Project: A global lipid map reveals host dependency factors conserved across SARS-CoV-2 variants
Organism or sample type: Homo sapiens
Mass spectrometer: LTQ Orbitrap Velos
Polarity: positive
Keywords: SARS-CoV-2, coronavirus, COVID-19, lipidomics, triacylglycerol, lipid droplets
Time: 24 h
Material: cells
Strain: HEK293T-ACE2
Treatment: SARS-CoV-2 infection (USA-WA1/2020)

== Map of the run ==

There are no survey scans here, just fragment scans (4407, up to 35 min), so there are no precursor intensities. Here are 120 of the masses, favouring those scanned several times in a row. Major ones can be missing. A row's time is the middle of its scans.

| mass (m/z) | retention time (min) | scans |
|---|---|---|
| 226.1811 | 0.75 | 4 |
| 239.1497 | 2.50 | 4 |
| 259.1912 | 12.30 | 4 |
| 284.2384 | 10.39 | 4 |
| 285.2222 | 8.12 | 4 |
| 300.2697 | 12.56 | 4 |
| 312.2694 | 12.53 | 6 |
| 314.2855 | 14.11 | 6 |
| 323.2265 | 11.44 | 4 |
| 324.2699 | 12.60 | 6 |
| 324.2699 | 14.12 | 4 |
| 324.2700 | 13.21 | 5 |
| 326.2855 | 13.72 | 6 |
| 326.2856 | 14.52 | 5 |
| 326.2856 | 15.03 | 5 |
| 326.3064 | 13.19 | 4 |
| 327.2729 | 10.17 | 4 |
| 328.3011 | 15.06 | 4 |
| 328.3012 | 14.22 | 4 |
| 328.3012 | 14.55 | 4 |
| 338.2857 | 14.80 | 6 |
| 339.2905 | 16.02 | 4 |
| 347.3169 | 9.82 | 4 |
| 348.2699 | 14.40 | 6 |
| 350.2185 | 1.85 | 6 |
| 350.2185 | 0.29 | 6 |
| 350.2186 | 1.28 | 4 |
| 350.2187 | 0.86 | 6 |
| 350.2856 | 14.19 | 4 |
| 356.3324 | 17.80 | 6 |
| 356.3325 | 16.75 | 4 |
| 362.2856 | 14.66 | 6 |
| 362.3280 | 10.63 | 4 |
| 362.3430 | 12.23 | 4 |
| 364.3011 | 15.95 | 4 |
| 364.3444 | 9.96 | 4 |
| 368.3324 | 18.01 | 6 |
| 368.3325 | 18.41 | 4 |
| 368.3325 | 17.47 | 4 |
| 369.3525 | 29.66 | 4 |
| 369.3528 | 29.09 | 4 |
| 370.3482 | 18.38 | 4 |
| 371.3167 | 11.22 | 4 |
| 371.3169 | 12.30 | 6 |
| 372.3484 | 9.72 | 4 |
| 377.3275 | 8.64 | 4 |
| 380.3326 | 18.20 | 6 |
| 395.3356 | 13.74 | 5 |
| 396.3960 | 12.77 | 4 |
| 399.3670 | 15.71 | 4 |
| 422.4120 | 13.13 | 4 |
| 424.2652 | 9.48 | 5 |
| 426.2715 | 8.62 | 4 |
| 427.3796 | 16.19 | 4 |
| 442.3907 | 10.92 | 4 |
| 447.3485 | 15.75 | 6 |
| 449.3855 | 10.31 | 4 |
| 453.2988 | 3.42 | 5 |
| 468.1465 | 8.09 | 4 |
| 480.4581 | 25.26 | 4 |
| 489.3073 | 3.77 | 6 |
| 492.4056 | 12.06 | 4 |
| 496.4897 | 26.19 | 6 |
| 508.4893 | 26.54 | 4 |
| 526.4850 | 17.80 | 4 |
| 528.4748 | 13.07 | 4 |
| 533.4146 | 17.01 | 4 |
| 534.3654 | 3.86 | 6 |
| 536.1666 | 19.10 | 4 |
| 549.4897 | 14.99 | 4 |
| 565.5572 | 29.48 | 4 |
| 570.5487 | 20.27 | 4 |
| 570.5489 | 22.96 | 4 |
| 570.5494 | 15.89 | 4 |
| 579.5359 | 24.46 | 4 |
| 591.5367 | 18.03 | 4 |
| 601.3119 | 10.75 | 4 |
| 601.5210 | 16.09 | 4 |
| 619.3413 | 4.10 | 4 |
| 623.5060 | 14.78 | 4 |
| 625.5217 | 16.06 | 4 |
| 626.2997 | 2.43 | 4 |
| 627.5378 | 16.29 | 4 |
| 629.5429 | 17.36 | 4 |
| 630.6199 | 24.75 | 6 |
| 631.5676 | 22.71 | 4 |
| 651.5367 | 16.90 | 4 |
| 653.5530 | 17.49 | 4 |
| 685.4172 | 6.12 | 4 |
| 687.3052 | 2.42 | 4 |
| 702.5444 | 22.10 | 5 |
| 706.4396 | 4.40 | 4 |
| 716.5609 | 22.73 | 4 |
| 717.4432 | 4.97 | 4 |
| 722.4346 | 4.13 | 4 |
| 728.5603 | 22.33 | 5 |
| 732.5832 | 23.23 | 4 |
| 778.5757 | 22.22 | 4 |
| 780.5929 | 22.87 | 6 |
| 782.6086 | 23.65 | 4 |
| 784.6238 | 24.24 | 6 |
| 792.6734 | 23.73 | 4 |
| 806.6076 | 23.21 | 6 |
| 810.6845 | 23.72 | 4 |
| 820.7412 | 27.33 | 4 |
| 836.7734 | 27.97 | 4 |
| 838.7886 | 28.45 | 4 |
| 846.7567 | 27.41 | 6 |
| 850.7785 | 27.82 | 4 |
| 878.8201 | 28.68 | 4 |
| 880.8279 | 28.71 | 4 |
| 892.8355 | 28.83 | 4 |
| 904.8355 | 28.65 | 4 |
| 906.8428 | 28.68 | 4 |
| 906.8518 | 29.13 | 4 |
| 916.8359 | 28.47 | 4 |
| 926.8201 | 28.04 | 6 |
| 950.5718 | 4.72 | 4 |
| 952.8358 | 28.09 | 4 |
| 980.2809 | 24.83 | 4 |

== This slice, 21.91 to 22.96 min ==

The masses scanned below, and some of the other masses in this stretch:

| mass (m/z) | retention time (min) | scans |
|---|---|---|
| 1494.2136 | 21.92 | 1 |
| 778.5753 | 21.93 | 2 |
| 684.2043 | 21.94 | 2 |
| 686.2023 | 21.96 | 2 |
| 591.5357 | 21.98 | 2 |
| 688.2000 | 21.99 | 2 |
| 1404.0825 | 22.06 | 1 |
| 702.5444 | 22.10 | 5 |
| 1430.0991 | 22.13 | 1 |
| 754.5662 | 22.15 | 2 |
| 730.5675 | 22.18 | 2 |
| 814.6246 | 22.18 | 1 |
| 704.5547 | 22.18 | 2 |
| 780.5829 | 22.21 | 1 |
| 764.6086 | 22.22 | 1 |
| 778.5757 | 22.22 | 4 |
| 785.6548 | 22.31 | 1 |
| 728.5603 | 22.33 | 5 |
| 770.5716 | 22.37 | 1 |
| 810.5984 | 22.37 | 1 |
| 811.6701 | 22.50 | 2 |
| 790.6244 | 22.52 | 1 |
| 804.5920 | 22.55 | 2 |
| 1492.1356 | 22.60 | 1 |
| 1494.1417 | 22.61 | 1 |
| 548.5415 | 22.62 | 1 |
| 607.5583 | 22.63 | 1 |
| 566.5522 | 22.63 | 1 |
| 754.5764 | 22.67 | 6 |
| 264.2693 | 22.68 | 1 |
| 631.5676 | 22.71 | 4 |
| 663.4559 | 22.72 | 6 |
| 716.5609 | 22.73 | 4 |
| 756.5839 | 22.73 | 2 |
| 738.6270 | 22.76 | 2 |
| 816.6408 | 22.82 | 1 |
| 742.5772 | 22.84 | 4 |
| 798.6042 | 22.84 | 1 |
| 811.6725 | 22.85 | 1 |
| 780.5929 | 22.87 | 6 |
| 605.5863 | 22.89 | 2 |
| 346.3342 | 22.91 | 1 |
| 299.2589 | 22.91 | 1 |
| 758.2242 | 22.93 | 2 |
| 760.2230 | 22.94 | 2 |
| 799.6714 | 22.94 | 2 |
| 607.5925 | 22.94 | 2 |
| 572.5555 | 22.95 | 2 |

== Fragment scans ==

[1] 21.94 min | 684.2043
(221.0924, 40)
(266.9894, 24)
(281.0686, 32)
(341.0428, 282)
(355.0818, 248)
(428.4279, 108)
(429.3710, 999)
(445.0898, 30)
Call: Reads as siloxane background ion. A better scan would help confirm this. (p = 0.93)

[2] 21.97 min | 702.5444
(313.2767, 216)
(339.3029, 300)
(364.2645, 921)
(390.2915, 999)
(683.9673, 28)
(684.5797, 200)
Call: Best ion formula, uncertain: C39H77NO7P+. (p = 0.70).
Assigned peaks:
  m/z 313.2767 C22H35N+•
  m/z 364.2645 C25H34NO+

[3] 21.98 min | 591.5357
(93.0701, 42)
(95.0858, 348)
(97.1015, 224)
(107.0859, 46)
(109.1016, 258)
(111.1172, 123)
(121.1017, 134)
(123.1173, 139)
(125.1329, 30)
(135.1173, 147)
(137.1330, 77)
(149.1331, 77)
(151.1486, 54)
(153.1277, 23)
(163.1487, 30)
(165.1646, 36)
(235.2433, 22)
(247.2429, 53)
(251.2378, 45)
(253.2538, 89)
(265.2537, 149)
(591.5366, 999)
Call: Composition C38H71O4+; not identified further. (p = 1.00). Likely class: Glycerolipids.
Assigned peaks:
  m/z 93.0701 C7H9+
  m/z 95.0858 C7H11+
  m/z 97.1015 C7H13+
  m/z 107.0859 C8H11+
  m/z 109.1016 C8H13+
  m/z 111.1172 C8H15+
  m/z 121.1017 C9H13+
  m/z 123.1173 C9H15+
  m/z 125.1329 C9H17+
  m/z 135.1173 C10H15+
  m/z 137.1330 C10H17+
  m/z 149.1331 C11H17+
  m/z 151.1486 C11H19+
  m/z 153.1277 C10H17O+
  m/z 163.1487 C12H19+
  m/z 165.1646 C12H21+
  m/z 235.2433 C17H31+
  m/z 247.2429 C18H31+
  m/z 251.2378 C17H31O+
  m/z 253.2538 C17H33O+
  m/z 265.2537 C18H33O+
  m/z 591.5366 C38H71O4+ precursor

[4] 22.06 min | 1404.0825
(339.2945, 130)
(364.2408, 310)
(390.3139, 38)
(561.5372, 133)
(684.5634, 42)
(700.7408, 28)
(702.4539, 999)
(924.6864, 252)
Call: Best ion formula, uncertain: C78H153N2O14P2+. Another ion of the same compound would help confirm this. Much of the strong signal is not assigned to this ion.

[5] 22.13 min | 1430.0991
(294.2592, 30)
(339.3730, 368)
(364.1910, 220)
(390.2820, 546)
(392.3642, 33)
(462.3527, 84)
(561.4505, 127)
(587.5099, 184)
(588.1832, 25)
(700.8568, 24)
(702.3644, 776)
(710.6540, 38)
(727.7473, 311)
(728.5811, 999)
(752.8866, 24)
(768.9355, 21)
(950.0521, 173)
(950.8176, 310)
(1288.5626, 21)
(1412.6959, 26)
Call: Best ion formula, uncertain: C78H156N2NaO14P2+. Another ion of the same compound would help confirm this. Much of the strong signal is not assigned to this ion.

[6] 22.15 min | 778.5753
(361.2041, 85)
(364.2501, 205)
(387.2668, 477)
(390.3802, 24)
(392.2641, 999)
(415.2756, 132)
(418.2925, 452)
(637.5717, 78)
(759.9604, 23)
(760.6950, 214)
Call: Composition C45H81NO7P+; not identified further. (p = 0.93). Likely class: Glycerophospholipids. A better scan would help confirm this.
Assigned peaks:
  m/z 364.2501 C21H34NO4+
  m/z 387.2668 C21H40O4P+
  m/z 637.5717 C40H78O3P+ loss of C5H3NO4

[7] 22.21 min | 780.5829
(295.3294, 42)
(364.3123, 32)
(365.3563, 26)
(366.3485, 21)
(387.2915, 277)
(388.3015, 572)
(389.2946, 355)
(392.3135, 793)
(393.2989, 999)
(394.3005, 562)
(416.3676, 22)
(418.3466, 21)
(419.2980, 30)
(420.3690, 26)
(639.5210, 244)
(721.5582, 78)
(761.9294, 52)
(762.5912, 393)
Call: Best ion formula, uncertain: C45H81NO7P+. The selected precursor is its M+2 isotope peak.

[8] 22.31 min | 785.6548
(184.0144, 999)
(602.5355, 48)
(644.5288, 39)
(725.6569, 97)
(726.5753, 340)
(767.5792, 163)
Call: Likely the lipid SM 40:2;O2 (C45H89N2O6P, [M+H]+). A better scan would help confirm this. (p = 0.73)

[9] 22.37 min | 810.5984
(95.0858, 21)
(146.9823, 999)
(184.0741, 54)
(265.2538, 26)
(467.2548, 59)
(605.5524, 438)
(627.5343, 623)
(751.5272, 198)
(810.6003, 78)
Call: Tentatively the lipid PC 36:1 (C44H86NO8P, [M+Na]+). A better scan would help confirm this. (p = 0.66).
Assigned peaks:
  m/z 146.9823 C2H5NaO4P+
  m/z 467.2548 C23H41NaO6P+
  m/z 627.5343 C39H72NaO4+ loss of C5H14NO4P
  m/z 751.5272 C41H77NaO8P+ loss of C3H9N
  m/z 810.6003 C44H86NNaO8P+ precursor

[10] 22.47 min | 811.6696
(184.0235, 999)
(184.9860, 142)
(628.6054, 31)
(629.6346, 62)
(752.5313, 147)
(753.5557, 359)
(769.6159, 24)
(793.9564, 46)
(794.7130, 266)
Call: Best ion formula, uncertain: C47H92N2O6P+. A better scan would help confirm this.

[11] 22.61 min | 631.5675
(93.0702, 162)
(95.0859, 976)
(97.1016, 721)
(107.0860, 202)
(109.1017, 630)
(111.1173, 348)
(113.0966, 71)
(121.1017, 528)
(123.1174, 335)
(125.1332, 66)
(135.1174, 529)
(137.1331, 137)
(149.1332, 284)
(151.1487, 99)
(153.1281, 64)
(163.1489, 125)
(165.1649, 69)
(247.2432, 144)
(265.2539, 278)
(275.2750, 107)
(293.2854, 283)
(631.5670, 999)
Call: Best ion formula, uncertain: C41H75O4+.
Assigned peaks:
  m/z 93.0702 C7H9+
  m/z 95.0859 C7H11+
  m/z 97.1016 C7H13+
  m/z 107.0860 C8H11+
  m/z 109.1017 C8H13+
  m/z 111.1173 C8H15+
  m/z 113.0966 C7H13O+
  m/z 121.1017 C9H13+
  m/z 123.1174 C9H15+
  m/z 125.1332 C9H17+
  m/z 135.1174 C10H15+
  m/z 137.1331 C10H17+
  m/z 149.1332 C11H17+
  m/z 151.1487 C11H19+
  m/z 153.1281 C10H17O+
  m/z 163.1489 C12H19+
  m/z 165.1649 C12H21+
  m/z 247.2432 C18H31+
  m/z 265.2539 C18H33O+
  m/z 275.2750 C20H35+
  m/z 293.2854 C20H37O+
  m/z 631.5670 C41H75O4+ precursor

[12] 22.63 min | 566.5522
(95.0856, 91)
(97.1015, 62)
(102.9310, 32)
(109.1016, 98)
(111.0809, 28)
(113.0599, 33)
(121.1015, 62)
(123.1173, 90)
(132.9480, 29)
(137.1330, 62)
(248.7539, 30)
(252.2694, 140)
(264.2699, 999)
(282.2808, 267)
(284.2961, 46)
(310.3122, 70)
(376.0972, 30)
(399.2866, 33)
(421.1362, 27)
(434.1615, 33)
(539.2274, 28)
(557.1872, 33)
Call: Lipid: Cer 18:1;O2/18:0 (C36H71NO3, [M+H]+).
Assigned peaks:
  m/z 95.0856 C7H11+
  m/z 97.1015 C7H13+
  m/z 109.1016 C8H13+
  m/z 121.1015 C9H13+
  m/z 123.1173 C9H15+
  m/z 137.1330 C10H17+
  m/z 252.2694 C17H34N+
  m/z 264.2699 C18H34N+
  m/z 282.2808 C18H36NO+
  m/z 284.2961 C18H38NO+
  m/z 310.3122 C20H40NO+

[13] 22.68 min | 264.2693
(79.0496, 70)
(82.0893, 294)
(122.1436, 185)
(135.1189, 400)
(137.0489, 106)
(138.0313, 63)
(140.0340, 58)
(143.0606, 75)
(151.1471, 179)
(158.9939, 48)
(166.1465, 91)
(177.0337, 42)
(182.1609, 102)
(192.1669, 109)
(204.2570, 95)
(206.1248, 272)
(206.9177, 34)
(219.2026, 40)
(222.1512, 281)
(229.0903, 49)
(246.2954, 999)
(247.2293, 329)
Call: Composition C18H34N+; not identified further. May be an in-source fragment. Much of the strong signal is not assigned to this ion.

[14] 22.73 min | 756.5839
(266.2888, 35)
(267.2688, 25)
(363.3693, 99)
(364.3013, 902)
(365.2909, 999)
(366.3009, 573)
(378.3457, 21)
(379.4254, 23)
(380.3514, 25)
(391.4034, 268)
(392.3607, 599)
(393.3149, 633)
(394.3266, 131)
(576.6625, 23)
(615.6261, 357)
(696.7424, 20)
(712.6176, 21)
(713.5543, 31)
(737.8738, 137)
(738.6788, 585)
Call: Best ion formula, uncertain: C43H81NO7P+. The selected precursor is its M+2 isotope peak.

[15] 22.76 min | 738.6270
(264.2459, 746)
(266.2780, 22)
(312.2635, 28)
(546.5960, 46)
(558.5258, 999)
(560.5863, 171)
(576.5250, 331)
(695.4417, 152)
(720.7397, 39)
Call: Likely the lipid HexCer 38:1;O2 (C44H85NO8, [M+H-H2O]+). A better scan would help confirm this. (p = 0.77).
Assigned peaks:
  m/z 558.5258 C37H68NO2+ loss of C7H16O5

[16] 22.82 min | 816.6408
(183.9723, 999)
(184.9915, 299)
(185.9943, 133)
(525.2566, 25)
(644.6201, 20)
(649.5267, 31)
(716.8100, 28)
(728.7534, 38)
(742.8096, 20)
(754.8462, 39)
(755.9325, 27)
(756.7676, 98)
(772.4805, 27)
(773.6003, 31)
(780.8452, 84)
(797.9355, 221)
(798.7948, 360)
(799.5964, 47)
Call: Best ion formula, uncertain: C46H89NO8P+. The selected precursor is its M+2 isotope peak.

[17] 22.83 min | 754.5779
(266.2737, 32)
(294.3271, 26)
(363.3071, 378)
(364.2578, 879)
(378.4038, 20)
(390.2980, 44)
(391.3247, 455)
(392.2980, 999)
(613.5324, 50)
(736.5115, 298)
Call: Best ion formula, uncertain: C43H81NO7P+. A better scan would help confirm this.

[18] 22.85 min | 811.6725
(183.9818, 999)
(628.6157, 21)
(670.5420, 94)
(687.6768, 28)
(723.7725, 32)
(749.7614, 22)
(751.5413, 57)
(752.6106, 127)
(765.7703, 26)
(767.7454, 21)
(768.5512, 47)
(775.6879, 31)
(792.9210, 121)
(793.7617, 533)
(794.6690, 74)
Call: Best ion formula, uncertain: C47H92N2O6P+. A better scan would help confirm this. Much of the strong signal is not assigned to this ion.

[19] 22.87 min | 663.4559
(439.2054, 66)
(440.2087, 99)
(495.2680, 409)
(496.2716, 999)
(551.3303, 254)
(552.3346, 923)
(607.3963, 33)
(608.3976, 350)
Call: [M+H]+ of C42H63O4P, probably Tris(2,4-di-tert-butylphenyl)phosphate, CC(C)(C)c1ccc(OP(=O)(Oc2ccc(C(C)(C)C)cc2C(C)(C)C)Oc2ccc(C(C)(C)C)cc2C(C)(C)C)c(C(C)(C)C)c1.

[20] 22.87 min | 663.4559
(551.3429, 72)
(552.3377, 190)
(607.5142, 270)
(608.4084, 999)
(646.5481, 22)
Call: Composition C42H64O4P+; not identified further. A better scan would help confirm this.

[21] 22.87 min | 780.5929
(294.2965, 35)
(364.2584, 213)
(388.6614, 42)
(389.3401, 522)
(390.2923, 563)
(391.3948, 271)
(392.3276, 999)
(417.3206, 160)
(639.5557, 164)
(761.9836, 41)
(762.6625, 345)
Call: Best ion formula, uncertain: C45H83NO7P+.

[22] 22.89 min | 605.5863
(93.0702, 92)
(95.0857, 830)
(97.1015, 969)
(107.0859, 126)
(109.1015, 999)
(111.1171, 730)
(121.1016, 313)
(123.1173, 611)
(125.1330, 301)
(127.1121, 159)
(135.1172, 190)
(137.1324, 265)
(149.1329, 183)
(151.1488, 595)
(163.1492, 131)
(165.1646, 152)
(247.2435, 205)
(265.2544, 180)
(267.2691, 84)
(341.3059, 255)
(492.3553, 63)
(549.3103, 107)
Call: Small ions: 165.1646 C12H21+, 163.1492 C12H19+, 151.1488 C11H19+, 149.1329 C11H17+, 137.1324 C10H17+, 135.1172 C10H15+, 127.1121 C8H15O+, 125.1330 C9H17+, 123.1173 C9H15+, 121.1016 C9H13+, 111.1171 C8H15+, 109.1015 C8H13+, 107.0859 C8H11+, 97.1015 C7H13+, 95.0857 C7H11+, 93.0702 C7H9+. Tentative formulas, best first: C40H77O3+ 0.45.

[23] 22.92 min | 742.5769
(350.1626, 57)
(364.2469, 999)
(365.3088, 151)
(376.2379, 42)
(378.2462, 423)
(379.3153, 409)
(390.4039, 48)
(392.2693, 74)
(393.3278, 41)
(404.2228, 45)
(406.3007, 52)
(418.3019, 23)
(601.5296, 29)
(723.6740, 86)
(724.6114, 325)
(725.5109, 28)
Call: Best ion formula, uncertain: C42H81NO7P+.

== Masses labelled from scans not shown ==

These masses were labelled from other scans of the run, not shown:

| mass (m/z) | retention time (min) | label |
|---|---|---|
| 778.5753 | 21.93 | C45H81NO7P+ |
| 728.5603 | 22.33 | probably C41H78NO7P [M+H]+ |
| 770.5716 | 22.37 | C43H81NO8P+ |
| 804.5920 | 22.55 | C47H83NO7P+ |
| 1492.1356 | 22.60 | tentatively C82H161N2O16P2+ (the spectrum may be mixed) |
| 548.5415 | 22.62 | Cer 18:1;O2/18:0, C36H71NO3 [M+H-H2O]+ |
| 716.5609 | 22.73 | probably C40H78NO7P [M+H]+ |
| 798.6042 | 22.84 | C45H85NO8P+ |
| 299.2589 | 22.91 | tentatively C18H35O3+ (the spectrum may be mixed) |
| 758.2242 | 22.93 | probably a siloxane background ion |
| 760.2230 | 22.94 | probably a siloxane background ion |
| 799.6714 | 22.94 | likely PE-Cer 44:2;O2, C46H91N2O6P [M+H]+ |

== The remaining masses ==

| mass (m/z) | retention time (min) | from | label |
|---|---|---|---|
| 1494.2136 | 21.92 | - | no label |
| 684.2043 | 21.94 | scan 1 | probably a siloxane background ion |
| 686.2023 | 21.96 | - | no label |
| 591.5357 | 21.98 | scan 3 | C38H71O4+ |
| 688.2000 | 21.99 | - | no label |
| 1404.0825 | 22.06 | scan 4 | tentatively C78H153N2O14P2+ (the spectrum may be mixed) |
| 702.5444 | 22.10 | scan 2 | tentatively C39H77NO7P+ |
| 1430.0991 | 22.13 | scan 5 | tentatively C78H156N2NaO14P2+ (the spectrum may be mixed) |
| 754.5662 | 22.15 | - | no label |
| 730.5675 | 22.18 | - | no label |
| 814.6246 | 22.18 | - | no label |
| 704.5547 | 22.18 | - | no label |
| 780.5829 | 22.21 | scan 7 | perhaps an isotope peak of C45H81NO7P+ |
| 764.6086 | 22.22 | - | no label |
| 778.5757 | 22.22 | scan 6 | probably C45H81NO7P+ |
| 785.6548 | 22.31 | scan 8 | likely SM 40:2;O2, C45H89N2O6P [M+H]+ |
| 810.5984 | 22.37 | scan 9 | tentatively PC 36:1, C44H86NO8P [M+Na]+ |
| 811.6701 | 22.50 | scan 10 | tentatively C47H92N2O6P+ |
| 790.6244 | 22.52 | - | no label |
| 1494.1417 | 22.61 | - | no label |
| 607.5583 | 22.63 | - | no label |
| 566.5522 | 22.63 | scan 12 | Cer 18:1;O2/18:0, C36H71NO3 [M+H]+ |
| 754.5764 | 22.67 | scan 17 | tentatively C43H81NO7P+ |
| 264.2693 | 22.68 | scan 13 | probably C18H34N+ (the spectrum may be mixed) |
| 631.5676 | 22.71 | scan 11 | tentatively C41H75O4+ |
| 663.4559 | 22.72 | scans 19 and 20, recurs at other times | likely Tris(2,4-di-tert-butylphenyl)phosphate, C42H63O4P [M+H]+, usually a lab contaminant (perhaps background, or a peak's tail) |
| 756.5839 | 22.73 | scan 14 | perhaps an isotope peak of C43H81NO7P+ |
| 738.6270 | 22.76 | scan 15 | likely HexCer 38:1;O2, C44H85NO8 [M+H-H2O]+ |
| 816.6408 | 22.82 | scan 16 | perhaps an isotope peak of C46H89NO8P+ |
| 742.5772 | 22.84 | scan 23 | tentatively C42H81NO7P+ |
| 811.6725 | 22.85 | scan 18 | tentatively C47H92N2O6P+ (the spectrum may be mixed) |
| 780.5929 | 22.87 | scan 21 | tentatively C45H83NO7P+ |
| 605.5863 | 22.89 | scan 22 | no label |
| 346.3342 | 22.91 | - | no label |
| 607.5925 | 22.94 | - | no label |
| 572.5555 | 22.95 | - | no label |